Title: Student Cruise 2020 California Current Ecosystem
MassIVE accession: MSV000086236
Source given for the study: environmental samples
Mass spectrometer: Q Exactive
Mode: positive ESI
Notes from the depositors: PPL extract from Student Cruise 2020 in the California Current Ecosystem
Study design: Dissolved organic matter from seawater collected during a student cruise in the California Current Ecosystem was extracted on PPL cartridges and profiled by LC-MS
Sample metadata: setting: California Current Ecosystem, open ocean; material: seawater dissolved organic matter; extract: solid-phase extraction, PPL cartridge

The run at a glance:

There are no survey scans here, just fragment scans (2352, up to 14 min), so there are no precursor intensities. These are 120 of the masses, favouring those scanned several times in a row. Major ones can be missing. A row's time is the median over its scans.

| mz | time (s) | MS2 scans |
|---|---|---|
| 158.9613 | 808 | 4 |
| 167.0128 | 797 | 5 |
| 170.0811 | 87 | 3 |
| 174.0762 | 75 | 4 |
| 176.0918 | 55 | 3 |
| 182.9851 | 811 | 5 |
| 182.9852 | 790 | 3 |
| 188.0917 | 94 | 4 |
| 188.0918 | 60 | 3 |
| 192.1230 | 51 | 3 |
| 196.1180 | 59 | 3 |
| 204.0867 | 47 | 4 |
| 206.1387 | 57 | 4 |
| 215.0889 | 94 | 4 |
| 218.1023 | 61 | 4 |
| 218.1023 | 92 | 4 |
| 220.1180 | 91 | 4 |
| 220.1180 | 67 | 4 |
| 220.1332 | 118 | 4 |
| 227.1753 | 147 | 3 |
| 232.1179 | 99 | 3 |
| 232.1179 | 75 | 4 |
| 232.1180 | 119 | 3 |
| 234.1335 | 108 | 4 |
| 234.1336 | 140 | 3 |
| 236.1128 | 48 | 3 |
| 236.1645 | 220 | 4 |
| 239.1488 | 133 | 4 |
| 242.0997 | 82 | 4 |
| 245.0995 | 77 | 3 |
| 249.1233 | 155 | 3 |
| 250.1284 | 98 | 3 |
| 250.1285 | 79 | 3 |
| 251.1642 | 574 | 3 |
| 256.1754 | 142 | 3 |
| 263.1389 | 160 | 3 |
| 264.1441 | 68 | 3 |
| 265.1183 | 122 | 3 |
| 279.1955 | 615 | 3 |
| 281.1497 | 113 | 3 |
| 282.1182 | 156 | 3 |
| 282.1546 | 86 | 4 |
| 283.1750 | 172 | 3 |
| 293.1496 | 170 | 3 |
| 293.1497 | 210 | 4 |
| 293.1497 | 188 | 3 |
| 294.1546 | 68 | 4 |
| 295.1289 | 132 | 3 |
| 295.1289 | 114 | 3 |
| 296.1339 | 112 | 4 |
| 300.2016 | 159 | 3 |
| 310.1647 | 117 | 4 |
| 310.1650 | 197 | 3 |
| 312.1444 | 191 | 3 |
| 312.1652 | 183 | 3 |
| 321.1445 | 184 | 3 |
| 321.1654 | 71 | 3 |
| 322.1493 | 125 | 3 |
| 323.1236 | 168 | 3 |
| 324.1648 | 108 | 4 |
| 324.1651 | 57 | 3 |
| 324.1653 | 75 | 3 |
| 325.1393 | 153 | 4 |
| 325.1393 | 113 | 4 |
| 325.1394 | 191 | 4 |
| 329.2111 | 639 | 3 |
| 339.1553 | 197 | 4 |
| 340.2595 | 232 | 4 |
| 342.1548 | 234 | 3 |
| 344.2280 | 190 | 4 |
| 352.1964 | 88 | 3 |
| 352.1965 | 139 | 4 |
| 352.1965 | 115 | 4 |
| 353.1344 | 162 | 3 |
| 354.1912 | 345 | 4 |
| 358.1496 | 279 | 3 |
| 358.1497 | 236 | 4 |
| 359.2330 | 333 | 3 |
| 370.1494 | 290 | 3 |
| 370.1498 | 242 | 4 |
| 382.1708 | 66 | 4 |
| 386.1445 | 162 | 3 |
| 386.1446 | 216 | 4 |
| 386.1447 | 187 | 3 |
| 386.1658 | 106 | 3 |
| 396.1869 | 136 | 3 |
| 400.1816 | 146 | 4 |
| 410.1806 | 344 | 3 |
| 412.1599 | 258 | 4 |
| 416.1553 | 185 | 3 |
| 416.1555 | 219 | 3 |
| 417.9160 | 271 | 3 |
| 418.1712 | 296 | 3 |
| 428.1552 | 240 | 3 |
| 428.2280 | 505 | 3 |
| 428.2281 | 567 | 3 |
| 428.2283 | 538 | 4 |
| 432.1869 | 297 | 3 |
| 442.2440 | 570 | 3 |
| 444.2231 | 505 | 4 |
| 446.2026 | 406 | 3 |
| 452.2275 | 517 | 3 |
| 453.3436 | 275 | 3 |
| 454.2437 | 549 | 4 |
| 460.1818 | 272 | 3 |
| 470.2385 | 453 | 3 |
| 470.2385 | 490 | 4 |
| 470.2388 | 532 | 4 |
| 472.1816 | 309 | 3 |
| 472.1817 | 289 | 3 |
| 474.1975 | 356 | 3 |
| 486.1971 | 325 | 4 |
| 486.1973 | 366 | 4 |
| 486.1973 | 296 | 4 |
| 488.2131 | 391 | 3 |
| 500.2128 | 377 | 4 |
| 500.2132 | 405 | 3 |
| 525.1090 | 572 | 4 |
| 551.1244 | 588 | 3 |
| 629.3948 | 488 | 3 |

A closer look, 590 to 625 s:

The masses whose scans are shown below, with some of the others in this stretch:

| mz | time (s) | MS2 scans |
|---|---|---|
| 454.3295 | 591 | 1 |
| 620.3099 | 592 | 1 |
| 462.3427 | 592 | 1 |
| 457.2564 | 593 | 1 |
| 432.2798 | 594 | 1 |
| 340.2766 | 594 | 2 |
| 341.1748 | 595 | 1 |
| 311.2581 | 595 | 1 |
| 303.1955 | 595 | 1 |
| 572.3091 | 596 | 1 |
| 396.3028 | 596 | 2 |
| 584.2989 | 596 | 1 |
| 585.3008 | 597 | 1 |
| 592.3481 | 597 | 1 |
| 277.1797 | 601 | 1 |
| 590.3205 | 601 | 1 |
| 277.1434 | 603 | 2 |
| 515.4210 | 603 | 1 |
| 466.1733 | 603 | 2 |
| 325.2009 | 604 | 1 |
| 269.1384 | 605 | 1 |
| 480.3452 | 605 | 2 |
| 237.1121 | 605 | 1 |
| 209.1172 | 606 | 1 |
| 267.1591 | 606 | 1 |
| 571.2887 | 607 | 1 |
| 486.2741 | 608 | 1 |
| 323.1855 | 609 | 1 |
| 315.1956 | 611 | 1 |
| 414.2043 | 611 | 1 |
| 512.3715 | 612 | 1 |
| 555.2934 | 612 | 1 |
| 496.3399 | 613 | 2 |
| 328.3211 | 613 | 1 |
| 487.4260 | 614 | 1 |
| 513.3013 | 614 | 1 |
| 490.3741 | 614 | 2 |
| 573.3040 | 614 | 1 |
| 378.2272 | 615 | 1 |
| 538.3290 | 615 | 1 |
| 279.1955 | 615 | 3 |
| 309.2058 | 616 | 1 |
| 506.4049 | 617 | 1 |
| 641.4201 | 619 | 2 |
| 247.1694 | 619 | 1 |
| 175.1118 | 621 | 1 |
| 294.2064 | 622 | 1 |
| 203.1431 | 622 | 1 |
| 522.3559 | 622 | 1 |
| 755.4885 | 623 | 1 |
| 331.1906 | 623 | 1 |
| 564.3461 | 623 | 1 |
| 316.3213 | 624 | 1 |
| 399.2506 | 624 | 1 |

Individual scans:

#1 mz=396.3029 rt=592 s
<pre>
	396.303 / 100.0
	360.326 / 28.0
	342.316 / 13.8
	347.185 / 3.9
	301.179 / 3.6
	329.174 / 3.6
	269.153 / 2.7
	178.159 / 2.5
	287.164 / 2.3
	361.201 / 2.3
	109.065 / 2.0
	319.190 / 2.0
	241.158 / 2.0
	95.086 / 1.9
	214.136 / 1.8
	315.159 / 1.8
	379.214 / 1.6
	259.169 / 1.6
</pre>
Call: By mass alone: 109.065 C7H9O+, 95.086 C7H11+. Ranked ion formulas (unconfirmed): C24H43ClNO+, score 0.14.

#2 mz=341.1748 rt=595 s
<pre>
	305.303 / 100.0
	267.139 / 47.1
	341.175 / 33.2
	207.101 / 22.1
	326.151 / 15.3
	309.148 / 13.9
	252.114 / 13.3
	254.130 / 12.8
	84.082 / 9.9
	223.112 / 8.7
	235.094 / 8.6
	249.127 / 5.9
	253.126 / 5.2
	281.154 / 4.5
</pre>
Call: Composition C21H25O4+; not identified further. This scan alone may not settle the call.

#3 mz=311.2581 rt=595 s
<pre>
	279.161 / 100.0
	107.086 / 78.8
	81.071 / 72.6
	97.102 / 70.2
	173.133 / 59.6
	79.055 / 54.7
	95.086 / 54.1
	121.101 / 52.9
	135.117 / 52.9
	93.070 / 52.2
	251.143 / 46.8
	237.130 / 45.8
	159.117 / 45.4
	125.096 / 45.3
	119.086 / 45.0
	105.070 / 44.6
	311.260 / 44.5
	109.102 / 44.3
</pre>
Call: Composition C19H35O3+; not identified further. May be an in-source fragment.
Peaks:
79.055 C6H7+
81.071 C6H9+
93.070 C7H9+
95.086 C7H11+
97.102 C7H13+
105.070 C8H9+
107.086 C8H11+
109.102 C8H13+
119.086 C9H11+
121.101 C9H13+
125.096 C8H13O+
135.117 C10H15+
159.117 C12H15+
311.260 precursor

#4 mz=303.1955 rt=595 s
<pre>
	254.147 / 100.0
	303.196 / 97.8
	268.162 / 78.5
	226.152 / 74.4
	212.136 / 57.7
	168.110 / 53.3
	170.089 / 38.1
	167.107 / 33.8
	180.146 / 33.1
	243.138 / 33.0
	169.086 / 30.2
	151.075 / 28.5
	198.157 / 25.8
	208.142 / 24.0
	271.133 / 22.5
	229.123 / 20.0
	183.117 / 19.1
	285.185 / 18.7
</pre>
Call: Ion formula probably C19H27O3+.

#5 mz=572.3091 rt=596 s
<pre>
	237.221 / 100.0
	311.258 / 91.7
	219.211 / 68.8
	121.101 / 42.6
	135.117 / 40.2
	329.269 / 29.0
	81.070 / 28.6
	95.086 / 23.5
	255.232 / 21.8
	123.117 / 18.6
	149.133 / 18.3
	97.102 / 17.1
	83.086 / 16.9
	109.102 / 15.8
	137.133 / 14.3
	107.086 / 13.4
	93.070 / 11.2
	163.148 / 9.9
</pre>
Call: Probably SQMG 16:1, C25H46O11S, as [M+NH4]+.
Peaks:
81.070 C6H9+
83.086 C6H11+
93.070 C7H9+
95.086 C7H11+
97.102 C7H13+
107.086 C8H11+
109.102 C8H13+
121.101 C9H13+
123.117 C9H15+
135.117 C10H15+
137.133 C10H17+
149.133 C11H17+
163.148 C12H19+
219.211 C16H27+
237.221 C16H29O+
255.232 C16H31O2+
329.269 C19H37O4+

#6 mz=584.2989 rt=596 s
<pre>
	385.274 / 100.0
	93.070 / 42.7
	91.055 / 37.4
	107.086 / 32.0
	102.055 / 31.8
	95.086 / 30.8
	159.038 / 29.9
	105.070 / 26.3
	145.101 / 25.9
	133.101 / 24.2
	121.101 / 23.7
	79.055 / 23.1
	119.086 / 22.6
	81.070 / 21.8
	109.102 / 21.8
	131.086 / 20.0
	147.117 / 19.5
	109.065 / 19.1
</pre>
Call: Ion formula probably C29H47NO9P+.
Peaks:
79.055 C6H7+
81.070 C6H9+
91.055 C7H7+
93.070 C7H9+
95.086 C7H11+
102.055 C4H8NO2+
105.070 C8H9+
107.086 C8H11+
109.065 C7H9O+
109.102 C8H13+
119.086 C9H11+
121.101 C9H13+
131.086 C10H11+
133.101 C10H13+
145.101 C11H13+
147.117 C11H15+

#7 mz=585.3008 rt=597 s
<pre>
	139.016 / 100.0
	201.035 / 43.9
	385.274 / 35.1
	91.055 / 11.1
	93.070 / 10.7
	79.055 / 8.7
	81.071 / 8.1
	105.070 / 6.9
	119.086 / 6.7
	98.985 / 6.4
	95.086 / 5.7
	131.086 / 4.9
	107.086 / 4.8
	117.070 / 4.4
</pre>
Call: Ion formula probably C29H47NO9P+. What was isolated is the M+1 isotope of that ion.

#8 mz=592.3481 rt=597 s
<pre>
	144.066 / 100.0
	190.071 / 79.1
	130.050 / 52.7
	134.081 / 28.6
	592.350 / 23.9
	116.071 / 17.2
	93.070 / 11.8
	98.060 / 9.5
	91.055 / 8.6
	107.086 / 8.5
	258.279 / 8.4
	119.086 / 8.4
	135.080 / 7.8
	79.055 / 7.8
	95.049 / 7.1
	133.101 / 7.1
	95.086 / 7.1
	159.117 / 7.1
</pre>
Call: Ion formula probably C32H50NO9+. This scan alone may not settle the call.
Peaks:
79.055 C6H7+
91.055 C7H7+
93.070 C7H9+
95.049 C6H7O+
95.086 C7H11+
98.060 C5H8NO+
107.086 C8H11+
116.071 C5H10NO2+
119.086 C9H11+
130.050 C5H8NO3+
133.101 C10H13+
134.081 C5H12NO3+
135.080 C9H11O+
144.066 C6H10NO3+
159.117 C12H15+
190.071 C7H12NO5+
258.279 C16H36NO+
592.350 precursor

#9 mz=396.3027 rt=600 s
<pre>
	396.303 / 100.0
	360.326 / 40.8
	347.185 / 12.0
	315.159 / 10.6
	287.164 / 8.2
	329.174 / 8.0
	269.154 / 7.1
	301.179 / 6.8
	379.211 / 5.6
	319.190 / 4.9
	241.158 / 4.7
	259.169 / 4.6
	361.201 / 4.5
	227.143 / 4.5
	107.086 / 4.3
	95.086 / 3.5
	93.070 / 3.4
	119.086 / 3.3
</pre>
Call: By mass alone: 119.086 C9H11+, 107.086 C8H11+, 95.086 C7H11+, 93.070 C7H9+.

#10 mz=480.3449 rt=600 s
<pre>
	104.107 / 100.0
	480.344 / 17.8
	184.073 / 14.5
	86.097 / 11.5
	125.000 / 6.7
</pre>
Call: Probably LPC O-16:1, C24H50NO6P, as [M+H]+.
Peaks:
86.097 C5H12N+
104.107 C5H14NO+
125.000 C2H6O4P+
184.073 C5H15NO4P+
480.344 precursor

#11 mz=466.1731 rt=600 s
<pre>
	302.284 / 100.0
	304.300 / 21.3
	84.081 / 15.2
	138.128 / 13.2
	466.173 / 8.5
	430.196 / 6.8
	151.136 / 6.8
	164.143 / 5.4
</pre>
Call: By mass alone: 164.143 C11H18N+, 138.128 C9H16N+, 84.081 C5H10N+. Often a marker: 84.081 (lysine or pipecolate immonium); isomers are possible.

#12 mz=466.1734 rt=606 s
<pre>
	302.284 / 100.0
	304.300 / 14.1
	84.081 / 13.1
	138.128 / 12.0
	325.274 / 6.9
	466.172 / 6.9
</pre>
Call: By mass alone: 138.128 C9H16N+, 84.081 C5H10N+.

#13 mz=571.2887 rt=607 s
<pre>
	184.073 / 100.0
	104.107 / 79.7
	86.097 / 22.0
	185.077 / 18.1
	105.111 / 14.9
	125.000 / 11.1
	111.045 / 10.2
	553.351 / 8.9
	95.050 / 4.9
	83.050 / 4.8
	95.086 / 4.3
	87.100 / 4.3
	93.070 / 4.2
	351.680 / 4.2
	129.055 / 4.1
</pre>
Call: By mass alone: 111.045 C6H7O2+, 104.107 C5H14NO+, 86.097 C5H12N+. Often a marker: 104.107 (choline); isomers are possible.

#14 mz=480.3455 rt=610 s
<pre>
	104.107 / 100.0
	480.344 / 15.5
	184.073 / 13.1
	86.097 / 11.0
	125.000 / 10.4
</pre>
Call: Probably LPC O-16:1, C24H50NO6P, as [M+H]+.
Peaks:
86.097 C5H12N+
104.107 C5H14NO+
125.000 C2H6O4P+
184.073 C5H15NO4P+
480.344 precursor

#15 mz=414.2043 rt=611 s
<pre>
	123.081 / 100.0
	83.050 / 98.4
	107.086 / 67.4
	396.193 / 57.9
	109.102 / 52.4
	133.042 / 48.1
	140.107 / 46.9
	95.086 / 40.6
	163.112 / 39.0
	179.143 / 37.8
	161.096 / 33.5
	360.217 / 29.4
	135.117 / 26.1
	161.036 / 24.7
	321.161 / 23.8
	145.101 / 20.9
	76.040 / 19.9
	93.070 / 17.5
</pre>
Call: Ion formula probably C21H33ClNO5+.
Peaks:
76.040 C2H6NO2+
83.050 C5H7O+
93.070 C7H9+
95.086 C7H11+
107.086 C8H11+
109.102 C8H13+
123.081 C8H11O+
133.042 C6H10ClO+
135.117 C10H15+
140.107 C8H14NO+
145.101 C11H13+
161.036 C7H10ClO2+
161.096 C11H13O+
163.112 C11H15O+
179.143 C12H19O+
321.161 C19H26ClO2+ (C2H7NO3 lost)
360.217 C21H30NO4+

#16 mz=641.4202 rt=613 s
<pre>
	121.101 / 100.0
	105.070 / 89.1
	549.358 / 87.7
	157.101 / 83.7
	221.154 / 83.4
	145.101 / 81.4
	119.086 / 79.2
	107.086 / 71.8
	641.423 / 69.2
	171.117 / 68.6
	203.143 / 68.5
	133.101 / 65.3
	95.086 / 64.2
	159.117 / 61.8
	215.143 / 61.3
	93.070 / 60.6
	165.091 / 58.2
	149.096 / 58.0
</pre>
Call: Composition C42H57O5+; not identified further. Likely class: Prenol lipids.
Chance of each structure for C42H58O6 [M+H-H2O]+:
Fucoxanthin, CC(=O)OC1CC(C)(C)C(=C=CC(C)=CC=CC(C)=CC=CC=C(C)C=CC=C(C)C(=O)CC23OC2(C)CC(O)CC3(C)C)C(C)(O)C1, p=23%
something else, p=77%
Peaks:
93.070 C7H9+
95.086 C7H11+
105.070 C8H9+
107.086 C8H11+
119.086 C9H11+
121.101 C9H13+
133.101 C10H13+
145.101 C11H13+
149.096 C10H13O+
157.101 C12H13+
159.117 C12H15+
165.091 C10H13O2+
171.117 C13H15+
203.143 C14H19O+
215.143 C15H19O+
221.154 C14H21O2+
549.358 C35H49O5+ (C7H8 lost)
641.423 precursor

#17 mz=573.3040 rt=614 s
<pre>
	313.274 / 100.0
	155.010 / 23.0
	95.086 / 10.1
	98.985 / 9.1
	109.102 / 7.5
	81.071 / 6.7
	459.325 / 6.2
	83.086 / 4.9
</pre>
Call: A weak lead: LPI 16:0, C25H49O12P, [M+H]+. This scan alone may not settle the call.
Peaks:
81.071 C6H9+
83.086 C6H11+
95.086 C7H11+
98.985 H4O4P+
109.102 C8H13+
155.010 C3H8O5P+
313.274 C19H37O3+

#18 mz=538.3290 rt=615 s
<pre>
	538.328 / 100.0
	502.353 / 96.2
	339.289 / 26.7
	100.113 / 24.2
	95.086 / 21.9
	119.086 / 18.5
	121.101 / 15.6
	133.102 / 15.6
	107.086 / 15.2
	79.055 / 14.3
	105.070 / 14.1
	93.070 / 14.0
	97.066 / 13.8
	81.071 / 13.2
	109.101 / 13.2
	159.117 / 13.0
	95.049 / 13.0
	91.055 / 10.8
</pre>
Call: By mass alone: 159.117 C12H15+, 133.102 C10H13+, 121.101 C9H13+, 119.086 C9H11+, 109.101 C8H13+, 107.086 C8H11+, 105.070 C8H9+, 100.113 C6H14N+, 97.066 C6H9O+, 95.086 C7H11+, 95.049 C6H7O+, 93.070 C7H9+, 91.055 C7H7+, 81.071 C6H9+, 79.055 C6H7+.

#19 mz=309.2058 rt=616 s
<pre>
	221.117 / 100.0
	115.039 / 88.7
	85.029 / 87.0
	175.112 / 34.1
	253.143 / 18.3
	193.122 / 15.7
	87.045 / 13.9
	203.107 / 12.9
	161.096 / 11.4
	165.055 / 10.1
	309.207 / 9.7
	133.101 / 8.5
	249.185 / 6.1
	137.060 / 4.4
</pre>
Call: Ion C18H29O4+, likely [M+H]+ of C18H28O4; structure open.
Peaks:
85.029 C4H5O2+
87.045 C4H7O2+
115.039 C5H7O3+
133.101 C10H13+
137.060 C8H9O2+
161.096 C11H13O+
165.055 C9H9O3+
175.112 C12H15O+
193.122 C12H17O2+
221.117 C13H17O3+ (C5H12O lost)
249.185 C16H25O2+ (C2H4O2 lost)
309.207 precursor

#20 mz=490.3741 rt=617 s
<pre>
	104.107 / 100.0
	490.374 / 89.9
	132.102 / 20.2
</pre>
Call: Likely LDGCC 16:0, CCCCCCCCCCCCCCCC(=O)OCC(O)COC(OCC[N+](C)(C)C)C(=O)[O-] or a close isomer (C26H51NO7, [M+H]+).
Peaks:
104.107 C5H14NO+
132.102 C6H14NO2+
490.374 precursor

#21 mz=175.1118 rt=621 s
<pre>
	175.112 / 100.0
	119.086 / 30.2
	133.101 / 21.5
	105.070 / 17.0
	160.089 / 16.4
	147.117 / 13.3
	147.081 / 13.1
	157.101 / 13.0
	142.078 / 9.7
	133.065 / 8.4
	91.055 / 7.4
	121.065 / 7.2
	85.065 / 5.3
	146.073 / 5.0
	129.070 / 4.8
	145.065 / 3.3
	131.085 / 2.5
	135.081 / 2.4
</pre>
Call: Composition C12H15O+; not identified further.
Peaks:
85.065 C5H9O+ (C7H6 lost)
91.055 C7H7+ (C5H8O lost)
105.070 C8H9+ (C4H6O lost)
119.086 C9H11+ (C3H4O lost)
121.065 C8H9O+ (C4H6 lost)
129.070 C10H9+ (C2H6O lost)
131.085 C10H11+ (C2H4O lost)
133.065 C9H9O+ (C3H6 lost)
133.101 C10H13+ (C2H2O lost)
135.081 C9H11O+ (C3H4 lost)
142.078 C11H10+•
145.065 C10H9O+ (C2H6 lost)
146.073 C10H10O+•
147.081 C10H11O+ (C2H4 lost)
147.117 C11H15+ (CO lost)
157.101 C12H13+ (H2O lost)
160.089 C11H12O+•
175.112 precursor

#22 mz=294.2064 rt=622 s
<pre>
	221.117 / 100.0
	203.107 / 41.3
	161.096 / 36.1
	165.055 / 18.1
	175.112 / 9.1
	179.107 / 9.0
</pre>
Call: Composition C17H28NO3+; not identified further. Likely class: Benzene and substituted derivatives.
Peaks:
161.096 C11H13O+
165.055 C9H9O3+
175.112 C12H15O+
179.107 C11H15O2+
221.117 C13H17O3+ (C4H11N lost)

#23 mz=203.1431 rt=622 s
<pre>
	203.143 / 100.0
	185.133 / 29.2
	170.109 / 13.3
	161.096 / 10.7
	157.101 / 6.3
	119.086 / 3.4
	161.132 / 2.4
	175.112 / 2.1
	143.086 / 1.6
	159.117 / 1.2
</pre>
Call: Composition C14H19O+; not identified further.
Peaks:
119.086 C9H11+ (C5H8O lost)
143.086 C11H11+ (C3H8O lost)
157.101 C12H13+ (C2H6O lost)
159.117 C12H15+ (C2H4O lost)
161.096 C11H13O+ (C3H6 lost)
161.132 C12H17+ (C2H2O lost)
170.109 C13H14+•
175.112 C12H15O+ (C2H4 lost)
185.133 C14H17+ (H2O lost)
203.143 precursor

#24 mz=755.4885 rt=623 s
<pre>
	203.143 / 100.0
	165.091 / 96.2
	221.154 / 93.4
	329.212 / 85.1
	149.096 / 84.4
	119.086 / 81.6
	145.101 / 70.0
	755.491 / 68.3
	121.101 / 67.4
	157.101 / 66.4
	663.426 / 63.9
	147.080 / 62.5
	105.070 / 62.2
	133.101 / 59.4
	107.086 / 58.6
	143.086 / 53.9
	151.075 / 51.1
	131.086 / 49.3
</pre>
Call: Ranked ion formulas (unconfirmed): C48H67O7+, score 0.63. The first would be C48H66O7 as [M+H]+. Under C48H67O7+: peaks explained: 663.426 C41H59O7+, 329.212 C21H29O3+, 221.154 C14H21O2+, 203.143 C14H19O+, 165.091 C10H13O2+, 157.101 C12H13+, 151.075 C9H11O2+, 149.096 C10H13O+, 147.080 C10H11O+, 145.101 C11H13+, 143.086 C11H11+, 133.101 C10H13+, 131.086 C10H11+, 121.101 C9H13+, 119.086 C9H11+, 107.086 C8H11+, 105.070 C8H9+.

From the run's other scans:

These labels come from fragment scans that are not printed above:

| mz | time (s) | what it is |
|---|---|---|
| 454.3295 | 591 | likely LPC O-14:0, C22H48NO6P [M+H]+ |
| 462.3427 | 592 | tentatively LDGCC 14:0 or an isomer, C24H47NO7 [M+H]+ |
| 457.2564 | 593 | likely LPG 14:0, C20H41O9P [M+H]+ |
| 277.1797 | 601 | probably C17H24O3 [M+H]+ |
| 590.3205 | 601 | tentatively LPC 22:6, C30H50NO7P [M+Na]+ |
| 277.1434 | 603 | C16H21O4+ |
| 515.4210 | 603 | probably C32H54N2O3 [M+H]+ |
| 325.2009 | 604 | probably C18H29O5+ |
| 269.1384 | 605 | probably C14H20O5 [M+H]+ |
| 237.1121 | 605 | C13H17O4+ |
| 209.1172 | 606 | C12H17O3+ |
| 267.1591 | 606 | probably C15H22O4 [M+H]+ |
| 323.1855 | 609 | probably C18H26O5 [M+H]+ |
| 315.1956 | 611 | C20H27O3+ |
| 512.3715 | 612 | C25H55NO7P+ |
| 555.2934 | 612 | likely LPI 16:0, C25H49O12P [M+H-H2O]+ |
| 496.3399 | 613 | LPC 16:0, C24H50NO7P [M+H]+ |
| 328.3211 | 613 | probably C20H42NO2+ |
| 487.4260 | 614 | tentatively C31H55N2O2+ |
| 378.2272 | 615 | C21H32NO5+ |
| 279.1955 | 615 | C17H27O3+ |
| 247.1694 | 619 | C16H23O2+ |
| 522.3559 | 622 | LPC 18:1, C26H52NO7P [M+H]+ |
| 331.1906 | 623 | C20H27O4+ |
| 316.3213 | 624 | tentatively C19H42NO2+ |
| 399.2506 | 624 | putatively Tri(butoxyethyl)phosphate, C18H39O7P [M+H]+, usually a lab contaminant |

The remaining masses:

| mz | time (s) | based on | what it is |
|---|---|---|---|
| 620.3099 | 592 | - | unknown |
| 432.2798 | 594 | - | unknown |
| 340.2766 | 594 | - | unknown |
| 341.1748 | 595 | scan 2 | probably C21H25O4+ |
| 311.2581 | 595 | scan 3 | C19H35O3+ |
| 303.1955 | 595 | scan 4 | tentatively C19H27O3+ |
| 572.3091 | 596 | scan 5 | likely SQMG 16:1, C25H46O11S [M+NH4]+ |
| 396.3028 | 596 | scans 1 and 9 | unknown |
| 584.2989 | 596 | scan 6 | tentatively C29H47NO9P+ |
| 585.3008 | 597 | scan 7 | perhaps an isotope peak of C29H47NO9P+ |
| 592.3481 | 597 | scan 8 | tentatively C32H50NO9+ |
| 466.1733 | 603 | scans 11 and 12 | unknown |
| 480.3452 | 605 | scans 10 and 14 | likely LPC O-16:1, C24H50NO6P [M+H]+ |
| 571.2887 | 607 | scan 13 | unknown |
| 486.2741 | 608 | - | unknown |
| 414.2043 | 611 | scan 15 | tentatively C21H33ClNO5+ |
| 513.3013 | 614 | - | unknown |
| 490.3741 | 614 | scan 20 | likely LDGCC 16:0 or an isomer, C26H51NO7 [M+H]+ |
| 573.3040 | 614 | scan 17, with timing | probably [M+H]+ of the molecule that gives 555.2934 (likely LPI 16:0) |
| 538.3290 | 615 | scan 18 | unknown |
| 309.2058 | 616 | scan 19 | probably C18H28O4 [M+H]+ |
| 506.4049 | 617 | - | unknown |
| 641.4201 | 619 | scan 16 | C42H57O5+ |
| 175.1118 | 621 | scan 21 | C12H15O+ |
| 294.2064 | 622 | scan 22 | C17H28NO3+ |
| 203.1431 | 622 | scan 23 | C14H19O+ |
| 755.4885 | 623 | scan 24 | unknown |
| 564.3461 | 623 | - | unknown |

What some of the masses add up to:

- At 612 s, 2 masses probably come from one molecule, likely LPI 16:0 (C25H49O12P): 555.2934 [M+H-H2O]+ and 573.3040 [M+H]+.